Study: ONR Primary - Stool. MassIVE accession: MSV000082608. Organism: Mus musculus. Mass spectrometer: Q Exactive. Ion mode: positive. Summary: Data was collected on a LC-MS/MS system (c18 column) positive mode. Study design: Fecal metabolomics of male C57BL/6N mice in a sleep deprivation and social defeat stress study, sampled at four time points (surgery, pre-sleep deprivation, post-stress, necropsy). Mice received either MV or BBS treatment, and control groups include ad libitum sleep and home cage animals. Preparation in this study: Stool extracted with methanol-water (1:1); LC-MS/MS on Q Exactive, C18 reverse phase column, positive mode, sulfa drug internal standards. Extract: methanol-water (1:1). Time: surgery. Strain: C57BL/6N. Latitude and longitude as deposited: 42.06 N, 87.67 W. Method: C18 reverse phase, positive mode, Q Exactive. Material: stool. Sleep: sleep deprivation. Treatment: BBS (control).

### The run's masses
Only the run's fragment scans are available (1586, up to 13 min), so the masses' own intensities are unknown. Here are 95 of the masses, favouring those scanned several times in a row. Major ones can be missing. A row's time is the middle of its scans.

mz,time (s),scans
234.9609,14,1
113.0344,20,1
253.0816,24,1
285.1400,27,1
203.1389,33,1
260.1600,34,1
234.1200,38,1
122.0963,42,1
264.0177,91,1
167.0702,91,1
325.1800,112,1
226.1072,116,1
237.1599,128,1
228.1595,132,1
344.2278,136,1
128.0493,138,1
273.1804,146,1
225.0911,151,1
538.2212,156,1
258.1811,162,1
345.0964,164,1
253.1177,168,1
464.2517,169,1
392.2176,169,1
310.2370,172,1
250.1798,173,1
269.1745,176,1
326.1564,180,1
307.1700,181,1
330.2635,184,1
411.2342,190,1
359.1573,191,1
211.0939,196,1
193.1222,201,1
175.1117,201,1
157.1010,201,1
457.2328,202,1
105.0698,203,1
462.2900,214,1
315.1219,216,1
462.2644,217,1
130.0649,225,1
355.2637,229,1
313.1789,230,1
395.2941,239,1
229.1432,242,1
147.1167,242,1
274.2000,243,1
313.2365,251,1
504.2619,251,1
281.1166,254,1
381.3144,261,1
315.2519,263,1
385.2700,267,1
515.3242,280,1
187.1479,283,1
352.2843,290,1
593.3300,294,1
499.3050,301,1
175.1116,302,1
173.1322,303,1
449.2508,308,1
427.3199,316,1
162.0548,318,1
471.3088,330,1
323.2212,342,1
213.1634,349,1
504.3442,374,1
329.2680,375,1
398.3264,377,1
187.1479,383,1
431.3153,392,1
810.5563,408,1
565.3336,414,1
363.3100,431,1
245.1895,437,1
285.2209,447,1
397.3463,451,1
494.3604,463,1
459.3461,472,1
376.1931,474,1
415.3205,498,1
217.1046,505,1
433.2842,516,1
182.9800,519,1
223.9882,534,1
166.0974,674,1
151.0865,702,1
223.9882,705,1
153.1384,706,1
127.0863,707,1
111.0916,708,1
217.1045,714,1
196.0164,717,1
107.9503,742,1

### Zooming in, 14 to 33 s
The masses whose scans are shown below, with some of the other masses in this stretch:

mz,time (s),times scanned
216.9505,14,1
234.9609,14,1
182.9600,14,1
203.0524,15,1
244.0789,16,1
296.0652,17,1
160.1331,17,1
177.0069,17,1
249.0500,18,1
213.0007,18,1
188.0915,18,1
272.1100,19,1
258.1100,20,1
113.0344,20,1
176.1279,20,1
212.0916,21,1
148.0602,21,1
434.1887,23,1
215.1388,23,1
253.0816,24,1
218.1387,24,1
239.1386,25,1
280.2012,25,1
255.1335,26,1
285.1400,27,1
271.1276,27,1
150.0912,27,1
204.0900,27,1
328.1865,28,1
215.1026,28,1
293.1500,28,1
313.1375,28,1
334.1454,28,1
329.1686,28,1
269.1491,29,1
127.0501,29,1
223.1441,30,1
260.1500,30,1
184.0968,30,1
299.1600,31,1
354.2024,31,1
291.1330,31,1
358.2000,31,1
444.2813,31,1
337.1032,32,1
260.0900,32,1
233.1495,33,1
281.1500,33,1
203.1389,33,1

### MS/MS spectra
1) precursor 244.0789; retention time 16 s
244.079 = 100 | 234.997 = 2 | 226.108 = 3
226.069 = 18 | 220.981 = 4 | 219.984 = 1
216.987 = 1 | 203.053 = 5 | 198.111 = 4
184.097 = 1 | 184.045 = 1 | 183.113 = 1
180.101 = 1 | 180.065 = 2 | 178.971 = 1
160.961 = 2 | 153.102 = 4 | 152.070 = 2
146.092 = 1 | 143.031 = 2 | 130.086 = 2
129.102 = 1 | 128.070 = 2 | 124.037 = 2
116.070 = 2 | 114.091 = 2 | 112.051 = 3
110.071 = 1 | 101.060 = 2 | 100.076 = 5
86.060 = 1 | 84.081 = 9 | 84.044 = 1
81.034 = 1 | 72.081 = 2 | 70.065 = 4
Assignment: Likely formula C8H15NO6 ([M+Na]+, ion C8H15NNaO6+).
Fragment ions: 70.065 = C4H8N+; 72.081 = C4H10N+; 81.034 = C5H5O+; 84.044 = C4H6NO+; 84.081 = C5H10N+; 86.060 = C4H8NO+; 100.076 = C5H10NO+; 101.060 = C5H9O2+; 114.091 = C6H12NO+; 116.070 = C5H10NO2+; 124.037 = C4H7NNaO2+; 128.070 = C6H10NO2+; 130.086 = C6H12NO2+; 143.031 = C4H8NaO4+; 152.070 = C8H10NO2+; 203.053 = C6H12NaO6+; 226.069 = C8H13NNaO5+; 244.079 = C8H15NNaO6+ precursor

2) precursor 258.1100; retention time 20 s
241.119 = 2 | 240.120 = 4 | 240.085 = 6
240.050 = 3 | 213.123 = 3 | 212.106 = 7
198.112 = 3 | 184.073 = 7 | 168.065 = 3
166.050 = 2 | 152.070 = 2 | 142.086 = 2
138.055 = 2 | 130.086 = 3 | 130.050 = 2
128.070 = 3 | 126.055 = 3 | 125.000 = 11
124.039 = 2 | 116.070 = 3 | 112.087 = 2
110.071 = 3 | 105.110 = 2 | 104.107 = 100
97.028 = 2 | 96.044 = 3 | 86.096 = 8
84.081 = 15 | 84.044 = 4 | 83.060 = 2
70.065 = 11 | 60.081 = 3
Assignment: The ion is C8H21NO6P+.
Fragment ions: 70.065 = C4H8N+; 84.081 = C5H10N+; 86.096 = C5H12N+; 104.107 = C5H14NO+; 125.000 = C2H6O4P+; 184.073 = C5H15NO4P+

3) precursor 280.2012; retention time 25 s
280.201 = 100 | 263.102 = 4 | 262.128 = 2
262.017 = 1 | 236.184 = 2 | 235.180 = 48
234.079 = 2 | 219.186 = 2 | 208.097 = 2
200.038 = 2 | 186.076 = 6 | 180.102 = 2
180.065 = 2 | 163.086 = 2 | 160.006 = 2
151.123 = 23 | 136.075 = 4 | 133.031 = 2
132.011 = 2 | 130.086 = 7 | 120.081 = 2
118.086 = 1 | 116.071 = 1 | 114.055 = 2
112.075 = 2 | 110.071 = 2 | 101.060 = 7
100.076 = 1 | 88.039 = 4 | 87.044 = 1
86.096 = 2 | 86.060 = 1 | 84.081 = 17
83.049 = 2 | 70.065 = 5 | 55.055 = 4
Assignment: Tentative composition C15H26N3O2+.
Fragment ions: 55.055 = C4H7+; 70.065 = C4H8N+; 83.049 = C5H7O+; 84.081 = C5H10N+; 88.039 = C3H6NO2+; 101.060 = C5H9O2+; 110.071 = C5H8N3+; 120.081 = C8H10N+; 130.086 = C6H12NO2+; 136.075 = C8H10NO+; 151.123 = C9H15N2+; 219.186 = C14H23N2+; 235.180 = C14H23N2O+; 280.201 = C15H26N3O2+ precursor

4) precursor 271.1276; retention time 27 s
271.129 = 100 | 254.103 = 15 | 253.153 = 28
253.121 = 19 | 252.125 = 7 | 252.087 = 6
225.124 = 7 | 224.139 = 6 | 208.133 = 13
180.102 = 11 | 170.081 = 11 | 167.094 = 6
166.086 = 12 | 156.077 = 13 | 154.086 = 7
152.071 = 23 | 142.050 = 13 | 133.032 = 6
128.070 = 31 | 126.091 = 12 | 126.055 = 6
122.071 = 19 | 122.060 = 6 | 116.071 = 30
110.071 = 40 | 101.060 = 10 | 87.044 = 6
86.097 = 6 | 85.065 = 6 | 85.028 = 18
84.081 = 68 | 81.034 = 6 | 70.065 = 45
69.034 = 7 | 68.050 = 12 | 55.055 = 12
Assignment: Fragments with one fitting formula: 170.081 C8H12NO3+, 166.086 C9H12NO2+, 154.086 C8H12NO2+, 152.071 C8H10NO2+, 142.050 C6H8NO3+, 128.070 C6H10NO2+, 126.091 C7H12NO+, 126.055 C6H8NO2+, 122.071 C6H8N3+, 122.060 C7H8NO+, 116.071 C5H10NO2+, 110.071 C5H8N3+, 101.060 C5H9O2+, 87.044 C4H7O2+, 86.097 C5H12N+, 85.065 C5H9O+, 85.028 C4H5O2+, 84.081 C5H10N+, 81.034 C5H5O+, 70.065 C4H8N+, 69.034 C4H5O+, 68.050 C4H6N+, 55.055 C4H7+. Possible markers: 110.071 (histidine immonium), 84.081 (lysine or pipecolate immonium), 70.065 (proline immonium).

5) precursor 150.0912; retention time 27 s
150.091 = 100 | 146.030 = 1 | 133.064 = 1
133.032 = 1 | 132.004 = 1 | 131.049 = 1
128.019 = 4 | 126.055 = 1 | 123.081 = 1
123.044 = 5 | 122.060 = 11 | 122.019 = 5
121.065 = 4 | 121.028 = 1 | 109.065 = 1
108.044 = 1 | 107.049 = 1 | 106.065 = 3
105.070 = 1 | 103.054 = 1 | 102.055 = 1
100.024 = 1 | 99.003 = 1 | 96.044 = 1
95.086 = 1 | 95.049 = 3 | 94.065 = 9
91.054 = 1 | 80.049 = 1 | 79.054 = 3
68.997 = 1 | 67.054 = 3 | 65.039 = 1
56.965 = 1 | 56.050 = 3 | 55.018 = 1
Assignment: The ion is C9H12NO+.
Fragment ions: 55.018 = C3H3O+; 56.050 = C3H6N+; 65.039 = C5H5+; 67.054 = C5H7+; 79.054 = C6H7+; 80.049 = C5H6N+; 91.054 = C7H7+; 94.065 = C6H8N+; 95.049 = C6H7O+; 95.086 = C7H11+; 96.044 = C5H6NO+; 103.054 = C8H7+; 105.070 = C8H9+; 106.065 = C7H8N+; 107.049 = C7H7O+; 108.044 = C6H6NO+; 109.065 = C7H9O+; 121.065 = C8H9O+; 122.060 = C7H8NO+; 123.081 = C8H11O+; 133.064 = C9H9O+; 150.091 = C9H12NO+ precursor

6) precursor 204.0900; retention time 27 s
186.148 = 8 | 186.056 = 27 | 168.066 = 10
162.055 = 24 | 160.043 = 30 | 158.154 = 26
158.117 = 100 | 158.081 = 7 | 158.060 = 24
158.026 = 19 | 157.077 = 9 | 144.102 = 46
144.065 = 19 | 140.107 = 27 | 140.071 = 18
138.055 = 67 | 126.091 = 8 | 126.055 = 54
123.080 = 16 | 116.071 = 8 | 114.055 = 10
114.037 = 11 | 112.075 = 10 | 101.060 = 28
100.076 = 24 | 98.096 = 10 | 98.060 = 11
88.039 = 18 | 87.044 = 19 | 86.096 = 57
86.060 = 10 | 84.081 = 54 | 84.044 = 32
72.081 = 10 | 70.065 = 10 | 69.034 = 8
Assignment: Fragments with one fitting formula: 140.107 C8H14NO+, 138.055 C7H8NO2+, 126.091 C7H12NO+, 100.076 C5H10NO+, 98.096 C6H12N+, 98.060 C5H8NO+, 86.096 C5H12N+, 86.060 C4H8NO+, 84.081 C5H10N+, 84.044 C4H6NO+, 72.081 C4H10N+, 70.065 C4H8N+, 69.034 C4H5O+. Possible markers: 86.096 (leucine or isoleucine immonium), 84.081 (lysine or pipecolate immonium), 84.044 (glutamate or glutamine fragment).

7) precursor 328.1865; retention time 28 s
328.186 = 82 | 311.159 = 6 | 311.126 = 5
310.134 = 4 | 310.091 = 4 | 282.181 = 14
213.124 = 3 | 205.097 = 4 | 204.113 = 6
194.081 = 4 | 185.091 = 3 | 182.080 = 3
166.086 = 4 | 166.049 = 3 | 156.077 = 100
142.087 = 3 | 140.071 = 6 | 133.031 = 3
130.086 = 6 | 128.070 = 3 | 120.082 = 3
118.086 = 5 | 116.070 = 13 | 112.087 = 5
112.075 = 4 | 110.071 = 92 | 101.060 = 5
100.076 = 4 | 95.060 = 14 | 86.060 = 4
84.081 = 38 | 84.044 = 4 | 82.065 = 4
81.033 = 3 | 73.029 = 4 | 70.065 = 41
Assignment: Tentative composition C15H26N3O5+.
Fragment ions: 70.065 = C4H8N+; 84.044 = C4H6NO+; 84.081 = C5H10N+; 86.060 = C4H8NO+; 95.060 = C5H7N2+; 101.060 = C5H9O2+; 110.071 = C5H8N3+; 112.087 = C5H10N3+; 116.070 = C5H10NO2+; 118.086 = C5H12NO2+; 130.086 = C6H12NO2+; 140.071 = C7H10NO2+; 156.077 = C6H10N3O2+; 166.086 = C9H12NO2+; 282.181 = C14H24N3O3+; 311.159 = C15H23N2O5+; 328.186 = C15H26N3O5+ precursor

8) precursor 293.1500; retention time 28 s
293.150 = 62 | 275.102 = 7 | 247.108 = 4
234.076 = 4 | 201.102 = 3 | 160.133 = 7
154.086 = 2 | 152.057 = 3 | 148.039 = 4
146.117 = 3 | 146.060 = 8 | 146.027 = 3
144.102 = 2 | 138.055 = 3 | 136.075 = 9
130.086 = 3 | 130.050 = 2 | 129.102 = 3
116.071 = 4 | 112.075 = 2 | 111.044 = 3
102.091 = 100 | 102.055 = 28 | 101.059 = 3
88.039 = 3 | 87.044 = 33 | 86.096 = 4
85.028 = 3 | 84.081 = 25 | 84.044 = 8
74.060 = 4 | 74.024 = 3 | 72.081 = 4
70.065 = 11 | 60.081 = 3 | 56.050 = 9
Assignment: The ion is C15H21N2O4+. A better scan would help confirm this.
Fragment ions: 56.050 = C3H6N+; 70.065 = C4H8N+; 72.081 = C4H10N+; 74.060 = C3H8NO+; 84.044 = C4H6NO+; 84.081 = C5H10N+; 87.044 = C4H7O2+; 102.055 = C4H8NO2+; 102.091 = C5H12NO+; 136.075 = C8H10NO+; 146.060 = C9H8NO+; 148.039 = C8H6NO2+; 234.076 = C12H12NO4+; 247.108 = C13H15N2O3+; 293.150 = C15H21N2O4+ precursor

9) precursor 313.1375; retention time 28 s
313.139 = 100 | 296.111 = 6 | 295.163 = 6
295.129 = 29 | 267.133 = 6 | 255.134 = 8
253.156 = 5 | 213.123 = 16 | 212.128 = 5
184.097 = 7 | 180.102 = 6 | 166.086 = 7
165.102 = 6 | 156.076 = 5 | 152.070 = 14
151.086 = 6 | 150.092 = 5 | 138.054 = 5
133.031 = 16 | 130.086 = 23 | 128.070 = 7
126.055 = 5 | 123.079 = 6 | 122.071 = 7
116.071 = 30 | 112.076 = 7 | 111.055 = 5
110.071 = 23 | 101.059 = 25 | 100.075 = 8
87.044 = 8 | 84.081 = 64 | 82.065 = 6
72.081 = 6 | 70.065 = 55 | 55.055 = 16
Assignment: Tentative composition C14H21N2O6+.
Candidates for C14H20N2O6 [M+H]+, with the chance of each: O=C(O)CCC(=O)N1CCCC1C(=O)N1CCCC1C(=O)O (in silico) (0.12); none of these (0.88)
Fragment ions: 55.055 = C4H7+; 70.065 = C4H8N+; 72.081 = C4H10N+; 82.065 = C5H8N+; 84.081 = C5H10N+; 87.044 = C4H7O2+; 100.075 = C5H10NO+; 101.059 = C5H9O2+; 111.055 = C5H7N2O+; 116.071 = C5H10NO2+; 126.055 = C6H8NO2+; 128.070 = C6H10NO2+; 130.086 = C6H12NO2+; 138.054 = C7H8NO2+; 150.092 = C9H12NO+; 151.086 = C8H11N2O+; 152.070 = C8H10NO2+; 165.102 = C9H13N2O+; 166.086 = C9H12NO2+; 180.102 = C10H14NO2+; 184.097 = C9H14NO3+; 212.128 = C11H18NO3+; 213.123 = C10H17N2O3+; 255.134 = C12H19N2O4+; 267.133 = C13H19N2O4+; 295.129 = C14H19N2O5+; 313.139 = C14H21N2O6+ precursor

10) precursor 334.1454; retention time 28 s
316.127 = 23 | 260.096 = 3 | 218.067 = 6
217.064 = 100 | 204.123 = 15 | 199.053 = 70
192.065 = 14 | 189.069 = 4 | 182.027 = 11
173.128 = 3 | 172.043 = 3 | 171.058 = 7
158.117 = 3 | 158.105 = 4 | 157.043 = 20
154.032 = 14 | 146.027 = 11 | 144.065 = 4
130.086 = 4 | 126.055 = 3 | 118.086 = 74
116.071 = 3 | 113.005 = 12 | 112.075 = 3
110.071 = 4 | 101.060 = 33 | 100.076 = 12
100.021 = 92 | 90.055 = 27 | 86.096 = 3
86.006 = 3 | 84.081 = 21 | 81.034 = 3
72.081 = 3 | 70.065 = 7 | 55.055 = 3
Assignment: Fragments with one fitting formula: 118.086 C5H12NO2+, 101.060 C5H9O2+, 100.076 C5H10NO+, 90.055 C3H8NO2+, 84.081 C5H10N+, 70.065 C4H8N+. Possible markers: 84.081 (lysine or pipecolate immonium).

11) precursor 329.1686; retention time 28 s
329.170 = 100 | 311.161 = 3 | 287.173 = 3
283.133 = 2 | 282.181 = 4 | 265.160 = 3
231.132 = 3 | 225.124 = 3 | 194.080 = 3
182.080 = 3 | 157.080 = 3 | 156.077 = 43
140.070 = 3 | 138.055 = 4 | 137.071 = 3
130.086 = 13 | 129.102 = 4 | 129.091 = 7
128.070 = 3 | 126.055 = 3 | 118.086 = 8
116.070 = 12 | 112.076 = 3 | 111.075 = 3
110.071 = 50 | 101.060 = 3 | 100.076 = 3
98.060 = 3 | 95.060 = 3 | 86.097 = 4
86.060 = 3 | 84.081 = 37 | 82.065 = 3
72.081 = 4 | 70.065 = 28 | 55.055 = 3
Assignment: Fragments with one fitting formula: 156.077 C6H10N3O2+, 138.055 C7H8NO2+, 130.086 C6H12NO2+, 129.091 C7H13O2+, 126.055 C6H8NO2+, 118.086 C5H12NO2+, 116.070 C5H10NO2+, 112.076 C6H10NO+, 110.071 C5H8N3+, 101.060 C5H9O2+, 98.060 C5H8NO+, 95.060 C5H7N2+, 86.097 C5H12N+, 86.060 C4H8NO+, 84.081 C5H10N+, 82.065 C5H8N+, 72.081 C4H10N+, 70.065 C4H8N+, 55.055 C4H7+. Possible markers: 110.071 (histidine immonium), 84.081 (lysine or pipecolate immonium), 70.065 (proline immonium).

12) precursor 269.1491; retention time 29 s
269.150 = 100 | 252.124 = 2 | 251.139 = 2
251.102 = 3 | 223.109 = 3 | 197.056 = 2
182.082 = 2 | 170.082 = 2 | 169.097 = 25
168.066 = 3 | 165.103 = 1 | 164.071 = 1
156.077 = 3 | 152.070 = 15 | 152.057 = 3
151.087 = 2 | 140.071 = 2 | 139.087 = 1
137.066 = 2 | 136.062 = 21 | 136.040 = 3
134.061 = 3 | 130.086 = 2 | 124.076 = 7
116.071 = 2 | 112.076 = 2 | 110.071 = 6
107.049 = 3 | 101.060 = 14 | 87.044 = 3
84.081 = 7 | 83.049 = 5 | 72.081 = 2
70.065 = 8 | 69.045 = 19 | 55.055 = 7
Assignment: [M+H]+ of C13H20N2O4; best candidate, uncertain: Cc1ncc(CO)c(CNC(C(=O)O)C(C)C)c1O. A better scan would help confirm this.
Candidates for C13H20N2O4 [M+H]+, with the chance of each: Cc1ncc(CO)c(CNC(C(=O)O)C(C)C)c1O (0.51); none of these (0.49)
Fragment ions: 55.055 = C4H7+; 69.045 = C3H5N2+; 70.065 = C4H8N+; 72.081 = C4H10N+; 83.049 = C5H7O+; 84.081 = C5H10N+; 87.044 = C4H7O2+; 101.060 = C5H9O2+; 107.049 = C7H7O+; 112.076 = C6H10NO+; 116.071 = C5H10NO2+; 124.076 = C7H10NO+; 130.086 = C6H12NO2+; 134.061 = C8H8NO+; 136.040 = C7H6NO2+; 139.087 = C7H11N2O+; 140.071 = C7H10NO2+; 151.087 = C8H11N2O+; 152.057 = C7H8N2O2+•; 152.070 = C8H10NO2+; 164.071 = C9H10NO2+; 165.103 = C9H13N2O+; 168.066 = C8H10NO3+; 169.097 = C8H13N2O2+; 170.082 = C8H12NO3+; 182.082 = C9H12NO3+; 197.056 = C8H9N2O4+; 251.139 = C13H19N2O3+; 252.124 = C13H18NO4+; 269.150 = C13H21N2O4+ precursor

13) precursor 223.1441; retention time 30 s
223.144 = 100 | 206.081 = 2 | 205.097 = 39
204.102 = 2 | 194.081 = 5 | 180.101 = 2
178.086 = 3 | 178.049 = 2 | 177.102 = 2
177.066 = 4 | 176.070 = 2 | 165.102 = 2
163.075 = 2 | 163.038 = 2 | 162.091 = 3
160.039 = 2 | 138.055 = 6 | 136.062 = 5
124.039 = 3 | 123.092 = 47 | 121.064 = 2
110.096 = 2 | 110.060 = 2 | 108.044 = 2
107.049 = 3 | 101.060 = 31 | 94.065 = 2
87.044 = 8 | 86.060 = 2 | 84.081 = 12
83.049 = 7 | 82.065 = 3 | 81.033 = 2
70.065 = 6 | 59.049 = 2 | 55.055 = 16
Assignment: Tentative composition C12H19N2O2+.
Fragment ions: 55.055 = C4H7+; 70.065 = C4H8N+; 82.065 = C5H8N+; 83.049 = C5H7O+; 84.081 = C5H10N+; 87.044 = C4H7O2+; 94.065 = C6H8N+; 101.060 = C5H9O2+; 107.049 = C7H7O+; 108.044 = C6H6NO+; 110.060 = C6H8NO+; 110.096 = C7H12N+; 123.092 = C7H11N2+; 124.039 = C6H6NO2+; 138.055 = C7H8NO2+; 162.091 = C10H12NO+; 163.075 = C10H11O2+; 178.086 = C10H12NO2+; 180.101 = C10H14NO2+; 223.144 = C12H19N2O2+ precursor

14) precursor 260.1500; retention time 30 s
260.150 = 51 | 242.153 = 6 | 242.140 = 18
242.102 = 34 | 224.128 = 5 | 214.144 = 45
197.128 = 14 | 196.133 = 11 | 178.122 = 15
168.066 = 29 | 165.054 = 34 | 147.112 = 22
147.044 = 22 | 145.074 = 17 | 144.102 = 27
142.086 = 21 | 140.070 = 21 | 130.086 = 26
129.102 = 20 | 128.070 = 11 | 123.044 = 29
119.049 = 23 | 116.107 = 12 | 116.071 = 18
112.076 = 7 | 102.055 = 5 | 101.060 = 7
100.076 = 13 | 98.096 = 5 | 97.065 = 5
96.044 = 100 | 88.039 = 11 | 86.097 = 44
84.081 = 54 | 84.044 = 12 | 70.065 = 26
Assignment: Tentative composition C12H22NO5+. A better scan would help confirm this.
Fragment ions: 70.065 = C4H8N+; 84.044 = C4H6NO+; 84.081 = C5H10N+; 86.097 = C5H12N+; 88.039 = C3H6NO2+; 96.044 = C5H6NO+; 97.065 = C6H9O+; 98.096 = C6H12N+; 100.076 = C5H10NO+; 101.060 = C5H9O2+; 102.055 = C4H8NO2+; 112.076 = C6H10NO+; 116.071 = C5H10NO2+; 116.107 = C6H14NO+; 119.049 = C8H7O+; 123.044 = C7H7O2+; 128.070 = C6H10NO2+; 130.086 = C6H12NO2+; 140.070 = C7H10NO2+; 142.086 = C7H12NO2+; 144.102 = C7H14NO2+; 147.044 = C9H7O2+; 165.054 = C9H9O3+; 178.122 = C11H16NO+; 196.133 = C11H18NO2+; 214.144 = C11H20NO3+; 224.128 = C12H18NO3+; 260.150 = C12H22NO5+ precursor

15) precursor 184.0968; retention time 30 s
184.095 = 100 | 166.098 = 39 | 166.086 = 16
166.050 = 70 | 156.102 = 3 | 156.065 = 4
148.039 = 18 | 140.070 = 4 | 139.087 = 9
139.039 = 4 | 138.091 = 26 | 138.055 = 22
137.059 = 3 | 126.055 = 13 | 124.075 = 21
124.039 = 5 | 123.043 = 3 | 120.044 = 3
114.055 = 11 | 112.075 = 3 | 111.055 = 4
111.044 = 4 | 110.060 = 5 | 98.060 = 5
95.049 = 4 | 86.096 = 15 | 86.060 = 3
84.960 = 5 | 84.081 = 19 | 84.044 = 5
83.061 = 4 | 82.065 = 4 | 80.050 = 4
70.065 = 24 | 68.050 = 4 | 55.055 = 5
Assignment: Tentative composition C9H14NO3+.
Fragment ions: 55.055 = C4H7+; 68.050 = C4H6N+; 70.065 = C4H8N+; 80.050 = C5H6N+; 82.065 = C5H8N+; 84.044 = C4H6NO+; 84.081 = C5H10N+; 86.060 = C4H8NO+; 86.096 = C5H12N+; 95.049 = C6H7O+; 98.060 = C5H8NO+; 110.060 = C6H8NO+; 111.044 = C6H7O2+; 112.075 = C6H10NO+; 114.055 = C5H8NO2+; 120.044 = C7H6NO+; 123.043 = C7H7O2+; 124.039 = C6H6NO2+; 124.075 = C7H10NO+; 126.055 = C6H8NO2+; 137.059 = C8H9O2+; 138.055 = C7H8NO2+; 138.091 = C8H12NO+; 139.039 = C7H7O3+; 140.070 = C7H10NO2+; 156.065 = C7H10NO3+; 156.102 = C8H14NO2+; 166.086 = C9H12NO2+; 184.095 = C9H14NO3+ precursor

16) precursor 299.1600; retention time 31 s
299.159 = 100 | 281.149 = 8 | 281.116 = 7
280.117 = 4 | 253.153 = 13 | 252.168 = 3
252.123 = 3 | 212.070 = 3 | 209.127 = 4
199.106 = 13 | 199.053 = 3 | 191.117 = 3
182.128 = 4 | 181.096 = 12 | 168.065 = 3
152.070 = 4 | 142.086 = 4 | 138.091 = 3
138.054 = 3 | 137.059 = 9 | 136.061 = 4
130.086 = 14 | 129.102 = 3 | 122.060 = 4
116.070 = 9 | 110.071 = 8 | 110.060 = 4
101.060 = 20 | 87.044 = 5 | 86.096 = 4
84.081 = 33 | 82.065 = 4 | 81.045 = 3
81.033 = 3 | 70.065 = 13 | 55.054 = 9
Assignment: The ion is C14H23N2O5+.
Fragment ions: 55.054 = C4H7+; 70.065 = C4H8N+; 81.033 = C5H5O+; 81.045 = C4H5N2+; 82.065 = C5H8N+; 84.081 = C5H10N+; 86.096 = C5H12N+; 87.044 = C4H7O2+; 101.060 = C5H9O2+; 110.060 = C6H8NO+; 116.070 = C5H10NO2+; 122.060 = C7H8NO+; 129.102 = C6H13N2O+; 130.086 = C6H12NO2+; 136.061 = C4H10NO4+; 137.059 = C8H9O2+; 138.091 = C8H12NO+; 142.086 = C7H12NO2+; 168.065 = C8H10NO3+; 181.096 = C9H13N2O2+; 191.117 = C11H15N2O+; 252.123 = C13H18NO4+; 281.149 = C14H21N2O4+; 299.159 = C14H23N2O5+ precursor

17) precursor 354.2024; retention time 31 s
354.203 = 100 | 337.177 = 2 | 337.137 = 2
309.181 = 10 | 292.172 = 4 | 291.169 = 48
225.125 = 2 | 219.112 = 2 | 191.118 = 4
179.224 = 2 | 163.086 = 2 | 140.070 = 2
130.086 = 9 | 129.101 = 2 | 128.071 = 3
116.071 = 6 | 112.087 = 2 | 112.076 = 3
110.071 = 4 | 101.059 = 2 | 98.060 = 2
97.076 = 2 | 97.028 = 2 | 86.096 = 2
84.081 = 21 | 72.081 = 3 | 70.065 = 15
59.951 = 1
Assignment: Tentative composition C17H28N3O5+.
Fragment ions: 70.065 = C4H8N+; 72.081 = C4H10N+; 84.081 = C5H10N+; 97.028 = C5H5O2+; 98.060 = C5H8NO+; 101.059 = C5H9O2+; 110.071 = C5H8N3+; 112.076 = C6H10NO+; 112.087 = C5H10N3+; 116.071 = C5H10NO2+; 128.071 = C6H10NO2+; 130.086 = C6H12NO2+; 140.070 = C7H10NO2+; 191.118 = C11H15N2O+; 291.169 = C16H23N2O3+; 309.181 = C16H25N2O4+; 337.177 = C17H25N2O5+; 354.203 = C17H28N3O5+ precursor

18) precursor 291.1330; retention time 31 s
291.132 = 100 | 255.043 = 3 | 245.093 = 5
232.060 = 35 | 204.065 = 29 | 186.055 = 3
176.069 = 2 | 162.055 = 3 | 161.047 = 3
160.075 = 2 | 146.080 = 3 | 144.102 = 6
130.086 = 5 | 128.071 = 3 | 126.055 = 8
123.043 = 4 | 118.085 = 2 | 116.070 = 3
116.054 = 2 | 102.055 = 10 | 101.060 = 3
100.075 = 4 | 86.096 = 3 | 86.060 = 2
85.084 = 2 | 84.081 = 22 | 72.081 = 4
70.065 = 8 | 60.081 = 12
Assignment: Tentative composition C15H19N2O4+.
Candidates, with the chance of each: C[N+](C)(C)CC(=O)Oc1ccc2[nH]cc(CC(=O)O)c2c1 as [M]+ (in silico) (0.15); 2-(butanoylamino)-3-(5-hydroxy-1H-indol-3-yl)propanoic acid, CCCC(=O)NC(Cc1c[nH]c2ccc(O)cc12)C(=O)O as [M+H]+ (0.05); none of these (0.80)
Fragment ions: 60.081 = C3H10N+; 70.065 = C4H8N+; 72.081 = C4H10N+; 84.081 = C5H10N+; 86.060 = C4H8NO+; 86.096 = C5H12N+; 100.075 = C5H10NO+; 101.060 = C5H9O2+; 102.055 = C4H8NO2+; 116.070 = C5H10NO2+; 118.085 = C5H12NO2+; 123.043 = C7H7O2+; 126.055 = C6H8NO2+; 128.071 = C6H10NO2+; 130.086 = C6H12NO2+; 144.102 = C7H14NO2+; 146.080 = C6H12NO3+; 160.075 = C10H10NO+; 162.055 = C9H8NO2+; 186.055 = C11H8NO2+; 204.065 = C11H10NO3+; 232.060 = C12H10NO4+; 245.093 = C13H13N2O3+; 291.132 = C15H19N2O4+ precursor

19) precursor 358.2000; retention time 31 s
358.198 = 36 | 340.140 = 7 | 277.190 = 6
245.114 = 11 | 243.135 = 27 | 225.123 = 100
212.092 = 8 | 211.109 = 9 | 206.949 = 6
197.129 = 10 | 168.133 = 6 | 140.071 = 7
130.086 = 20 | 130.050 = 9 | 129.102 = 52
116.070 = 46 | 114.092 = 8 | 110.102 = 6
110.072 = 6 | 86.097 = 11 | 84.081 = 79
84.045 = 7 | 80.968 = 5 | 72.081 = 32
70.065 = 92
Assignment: Fragments with one fitting formula: 130.086 C6H12NO2+, 130.050 C5H8NO3+, 129.102 C6H13N2O+, 116.070 C5H10NO2+, 114.092 C6H12NO+, 86.097 C5H12N+, 84.081 C5H10N+, 84.045 C4H6NO+, 72.081 C4H10N+, 70.065 C4H8N+. Possible markers: 84.081 (lysine or pipecolate immonium), 70.065 (proline immonium).

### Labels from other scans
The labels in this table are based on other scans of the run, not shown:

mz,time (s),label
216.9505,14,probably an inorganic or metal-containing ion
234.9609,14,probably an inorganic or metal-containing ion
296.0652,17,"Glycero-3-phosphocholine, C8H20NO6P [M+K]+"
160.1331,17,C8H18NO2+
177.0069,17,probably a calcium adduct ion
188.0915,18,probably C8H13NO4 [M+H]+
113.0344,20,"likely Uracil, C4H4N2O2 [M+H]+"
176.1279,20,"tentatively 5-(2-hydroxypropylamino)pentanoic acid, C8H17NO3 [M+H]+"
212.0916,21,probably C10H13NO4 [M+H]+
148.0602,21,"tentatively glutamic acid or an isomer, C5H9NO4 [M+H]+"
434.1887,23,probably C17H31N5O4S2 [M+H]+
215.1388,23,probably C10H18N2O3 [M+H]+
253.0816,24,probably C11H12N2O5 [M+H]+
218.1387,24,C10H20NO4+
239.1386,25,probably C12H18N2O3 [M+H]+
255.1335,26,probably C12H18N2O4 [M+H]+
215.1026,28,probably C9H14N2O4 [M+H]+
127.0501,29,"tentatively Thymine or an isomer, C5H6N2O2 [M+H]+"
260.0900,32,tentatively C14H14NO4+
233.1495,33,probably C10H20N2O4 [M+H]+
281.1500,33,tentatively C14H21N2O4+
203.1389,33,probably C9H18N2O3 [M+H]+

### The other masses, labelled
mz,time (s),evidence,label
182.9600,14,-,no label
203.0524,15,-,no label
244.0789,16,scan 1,probably C8H15NO6 [M+Na]+
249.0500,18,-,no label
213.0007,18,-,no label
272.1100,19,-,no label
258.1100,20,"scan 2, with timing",probably [M+H]+ of the molecule that gives 296.0652 (Glycero-3-phosphocholine)
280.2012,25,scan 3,tentatively C15H26N3O2+
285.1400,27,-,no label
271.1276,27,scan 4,no label
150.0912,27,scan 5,C9H12NO+
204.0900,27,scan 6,no label
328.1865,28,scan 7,tentatively C15H26N3O5+
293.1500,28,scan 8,probably C15H21N2O4+
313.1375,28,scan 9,tentatively C14H21N2O6+
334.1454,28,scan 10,no label
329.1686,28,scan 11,no label
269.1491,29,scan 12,"tentatively Cc1ncc(CO)c(CNC(C(=O)O)C(C)C)c1O, C13H20N2O4 [M+H]+"
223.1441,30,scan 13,tentatively C12H19N2O2+
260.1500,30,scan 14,tentatively C12H22NO5+
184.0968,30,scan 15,tentatively C9H14NO3+
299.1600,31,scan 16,C14H23N2O5+
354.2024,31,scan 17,tentatively C17H28N3O5+
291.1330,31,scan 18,tentatively C15H19N2O4+
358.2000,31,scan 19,no label
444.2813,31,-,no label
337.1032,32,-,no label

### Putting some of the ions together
- At 17 s, 2 masses probably come from one molecule, Glycero-3-phosphocholine (C8H20NO6P): 296.0652 [M+K]+ and 258.1100 [M+H]+.